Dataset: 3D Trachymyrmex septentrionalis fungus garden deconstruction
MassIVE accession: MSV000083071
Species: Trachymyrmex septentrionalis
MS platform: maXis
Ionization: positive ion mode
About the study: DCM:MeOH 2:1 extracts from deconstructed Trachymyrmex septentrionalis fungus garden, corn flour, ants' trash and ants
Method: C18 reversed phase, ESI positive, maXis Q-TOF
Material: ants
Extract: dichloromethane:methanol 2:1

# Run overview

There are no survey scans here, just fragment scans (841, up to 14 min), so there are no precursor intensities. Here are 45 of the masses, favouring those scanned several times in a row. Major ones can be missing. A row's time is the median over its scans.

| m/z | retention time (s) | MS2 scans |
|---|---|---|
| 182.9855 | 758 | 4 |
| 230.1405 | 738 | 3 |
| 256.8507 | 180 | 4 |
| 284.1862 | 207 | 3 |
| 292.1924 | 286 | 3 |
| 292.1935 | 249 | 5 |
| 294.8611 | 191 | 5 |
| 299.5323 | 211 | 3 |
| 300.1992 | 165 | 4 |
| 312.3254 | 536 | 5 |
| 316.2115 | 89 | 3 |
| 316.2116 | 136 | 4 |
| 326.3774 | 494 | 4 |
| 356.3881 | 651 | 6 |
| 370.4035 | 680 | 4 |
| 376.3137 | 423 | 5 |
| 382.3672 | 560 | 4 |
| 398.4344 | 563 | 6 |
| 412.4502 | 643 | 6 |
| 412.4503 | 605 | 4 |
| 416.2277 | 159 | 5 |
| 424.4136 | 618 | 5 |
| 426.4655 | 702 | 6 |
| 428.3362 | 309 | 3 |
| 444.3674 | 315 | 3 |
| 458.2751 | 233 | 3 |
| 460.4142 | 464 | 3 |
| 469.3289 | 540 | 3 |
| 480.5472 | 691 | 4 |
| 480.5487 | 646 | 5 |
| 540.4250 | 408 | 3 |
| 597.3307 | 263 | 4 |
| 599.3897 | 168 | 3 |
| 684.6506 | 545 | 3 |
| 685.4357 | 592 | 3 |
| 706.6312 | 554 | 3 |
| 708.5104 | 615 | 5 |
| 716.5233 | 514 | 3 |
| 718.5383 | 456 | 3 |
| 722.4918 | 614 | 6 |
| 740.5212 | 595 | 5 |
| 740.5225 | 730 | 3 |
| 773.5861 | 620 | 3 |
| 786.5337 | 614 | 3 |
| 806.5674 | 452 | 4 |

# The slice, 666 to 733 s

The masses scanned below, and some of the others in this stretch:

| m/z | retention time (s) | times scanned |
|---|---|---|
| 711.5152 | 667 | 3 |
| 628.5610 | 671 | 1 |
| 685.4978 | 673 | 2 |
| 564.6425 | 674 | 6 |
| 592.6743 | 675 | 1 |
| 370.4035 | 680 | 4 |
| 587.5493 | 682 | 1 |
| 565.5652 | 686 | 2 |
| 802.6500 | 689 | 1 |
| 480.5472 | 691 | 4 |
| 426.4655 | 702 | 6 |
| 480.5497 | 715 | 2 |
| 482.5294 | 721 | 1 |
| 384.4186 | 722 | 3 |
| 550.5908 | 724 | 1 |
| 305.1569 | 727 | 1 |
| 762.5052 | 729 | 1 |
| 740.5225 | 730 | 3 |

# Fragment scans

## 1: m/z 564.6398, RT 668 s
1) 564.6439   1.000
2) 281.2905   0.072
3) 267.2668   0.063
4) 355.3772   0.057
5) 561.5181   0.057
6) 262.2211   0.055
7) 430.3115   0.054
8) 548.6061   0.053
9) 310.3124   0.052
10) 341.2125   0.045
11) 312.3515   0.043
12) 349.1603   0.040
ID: Ion formula probably C39H82N+. A better scan would help confirm this.

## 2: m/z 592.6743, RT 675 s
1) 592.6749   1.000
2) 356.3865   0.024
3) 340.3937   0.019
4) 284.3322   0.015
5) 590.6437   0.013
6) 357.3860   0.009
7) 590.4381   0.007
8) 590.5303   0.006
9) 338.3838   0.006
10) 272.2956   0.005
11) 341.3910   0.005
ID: Ion formula probably C41H86N+.

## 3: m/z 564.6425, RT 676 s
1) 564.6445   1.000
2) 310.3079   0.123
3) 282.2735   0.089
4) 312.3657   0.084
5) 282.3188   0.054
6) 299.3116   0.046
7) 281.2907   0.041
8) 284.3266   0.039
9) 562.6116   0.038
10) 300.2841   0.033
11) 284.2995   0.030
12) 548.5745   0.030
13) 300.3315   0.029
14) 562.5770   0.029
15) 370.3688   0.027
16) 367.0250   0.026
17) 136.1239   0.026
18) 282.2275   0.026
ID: Ion formula probably C39H82N+.

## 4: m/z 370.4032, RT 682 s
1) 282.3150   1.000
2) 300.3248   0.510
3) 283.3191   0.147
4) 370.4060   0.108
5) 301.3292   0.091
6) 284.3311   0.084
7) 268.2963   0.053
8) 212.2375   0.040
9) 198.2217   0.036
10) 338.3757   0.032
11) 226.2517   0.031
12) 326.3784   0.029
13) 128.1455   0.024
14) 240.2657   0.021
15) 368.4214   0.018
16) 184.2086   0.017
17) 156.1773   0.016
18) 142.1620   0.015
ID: Ion formula probably C24H52NO+. A better scan would help confirm this.
Peaks: 282.3150 C19H40N+ (loss of C5H12O) | 284.3311 C19H42N+ (loss of C5H10O) | 370.4060 C24H52NO+ (precursor)

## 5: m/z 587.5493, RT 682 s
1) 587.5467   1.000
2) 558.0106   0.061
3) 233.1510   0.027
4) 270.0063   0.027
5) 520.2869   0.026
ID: Composition C36H72N2NaO2+; not identified further. Another ion of the same compound would help confirm this.

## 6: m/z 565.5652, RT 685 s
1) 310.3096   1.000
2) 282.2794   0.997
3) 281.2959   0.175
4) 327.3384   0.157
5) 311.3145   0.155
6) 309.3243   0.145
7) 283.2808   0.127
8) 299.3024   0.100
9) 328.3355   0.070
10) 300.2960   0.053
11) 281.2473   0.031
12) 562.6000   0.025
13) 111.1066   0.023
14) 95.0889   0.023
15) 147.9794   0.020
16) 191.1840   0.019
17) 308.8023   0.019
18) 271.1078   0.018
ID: [M+H]+ of C36H72N2O2; probably N-[2-(hexadecanoylamino)ethyl]octadecanamide, CCCCCCCCCCCCCCCCCC(=O)NCCNC(=O)CCCCCCCCCCCCCCC or a near isomer. Likely class: Fatty Acyls.
Peaks: 281.2959 C18H37N2+ | 282.2794 C18H36NO+ | 310.3096 C20H40NO+ | 327.3384 C20H43N2O+

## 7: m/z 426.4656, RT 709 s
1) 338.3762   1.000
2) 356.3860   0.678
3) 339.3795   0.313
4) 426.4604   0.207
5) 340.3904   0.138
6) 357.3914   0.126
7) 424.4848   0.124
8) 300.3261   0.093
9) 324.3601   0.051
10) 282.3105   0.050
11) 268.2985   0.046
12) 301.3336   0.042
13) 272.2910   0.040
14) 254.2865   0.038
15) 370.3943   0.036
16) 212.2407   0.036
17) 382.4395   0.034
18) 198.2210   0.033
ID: Ion formula probably C28H60NO+. A better scan would help confirm this.

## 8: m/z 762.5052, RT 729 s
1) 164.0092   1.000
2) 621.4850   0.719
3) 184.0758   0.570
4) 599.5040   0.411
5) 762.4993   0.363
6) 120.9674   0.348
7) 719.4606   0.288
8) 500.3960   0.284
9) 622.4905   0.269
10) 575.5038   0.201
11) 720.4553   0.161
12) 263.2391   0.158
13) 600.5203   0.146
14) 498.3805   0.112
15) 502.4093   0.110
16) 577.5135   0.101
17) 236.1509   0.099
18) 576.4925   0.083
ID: Ion formula probably C41H74NNaO8P+. Likely class: Glycerophospholipids.
Peaks: 164.0092 C2H8NNaO4P+ | 184.0758 C12H10NO+ | 236.1509 C10H22NO5+ | 263.2391 C18H31O+ | 621.4850 C39H66NaO4+ (loss of C2H8NO4P) | 719.4606 C39H69NaO8P+ (loss of C2H5N) | 720.4553 C38H68NNaO8P+ (loss of C3H6) | 762.4993 C41H74NNaO8P+ (precursor)

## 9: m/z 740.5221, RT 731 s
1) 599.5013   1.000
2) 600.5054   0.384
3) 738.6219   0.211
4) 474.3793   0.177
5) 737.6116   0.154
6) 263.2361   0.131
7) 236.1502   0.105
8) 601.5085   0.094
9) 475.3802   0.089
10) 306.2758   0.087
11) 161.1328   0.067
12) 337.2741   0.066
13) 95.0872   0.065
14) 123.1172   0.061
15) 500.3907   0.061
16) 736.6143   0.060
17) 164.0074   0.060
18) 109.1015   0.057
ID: Lipid: PE 36:4 (C41H74NO8P, [M+H]+). Only the total of carbons and double bonds is known.
Peaks: 109.1015 C8H13+ | 123.1172 C9H15+ | 161.1328 C12H17+ | 236.1502 C10H22NO5+ | 263.2361 C18H31O+ | 337.2741 C21H37O3+ | 475.3802 C30H51O4+ | 500.3907 C28H55NO4P+

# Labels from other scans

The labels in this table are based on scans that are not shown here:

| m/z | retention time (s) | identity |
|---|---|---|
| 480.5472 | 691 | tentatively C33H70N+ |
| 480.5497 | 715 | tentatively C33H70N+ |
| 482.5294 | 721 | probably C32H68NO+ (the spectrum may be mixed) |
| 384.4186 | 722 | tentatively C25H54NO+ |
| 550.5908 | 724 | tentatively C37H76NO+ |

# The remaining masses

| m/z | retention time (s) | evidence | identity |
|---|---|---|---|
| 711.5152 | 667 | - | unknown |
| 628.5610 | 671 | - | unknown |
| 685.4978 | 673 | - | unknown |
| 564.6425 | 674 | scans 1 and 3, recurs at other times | tentatively C39H82N+ (perhaps background, or a peak's tail) |
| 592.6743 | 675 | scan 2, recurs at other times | tentatively C41H86N+ (perhaps background, or a peak's tail) |
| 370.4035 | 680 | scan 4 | tentatively C24H52NO+ |
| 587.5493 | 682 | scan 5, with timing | probably [M+Na]+ of the molecule that gives 565.5652 (likely N-[2-(hexadecanoylamino)ethyl]octadecanamide or an isomer), usually a lab contaminant |
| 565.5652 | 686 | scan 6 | likely N-[2-(hexadecanoylamino)ethyl]octadecanamide or an isomer, C36H72N2O2 [M+H]+, usually a lab contaminant |
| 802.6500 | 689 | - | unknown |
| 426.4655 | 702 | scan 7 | tentatively C28H60NO+ |
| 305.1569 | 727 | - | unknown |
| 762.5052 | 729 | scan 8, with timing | probably [M+Na]+ of the molecule that gives 740.5225 (PE 36:4) |
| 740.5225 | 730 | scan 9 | PE 36:4, C41H74NO8P [M+H]+ |

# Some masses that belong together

- At 686 s, 2 masses probably come from one molecule, likely N-[2-(hexadecanoylamino)ethyl]octadecanamide or an isomer (C36H72N2O2), usually a lab contaminant: 565.5652 [M+H]+ and 587.5493 [M+Na]+.
- At 730 s, 2 masses probably come from one molecule, PE 36:4 (C41H74NO8P): 740.5225 [M+H]+ and 762.5052 [M+Na]+.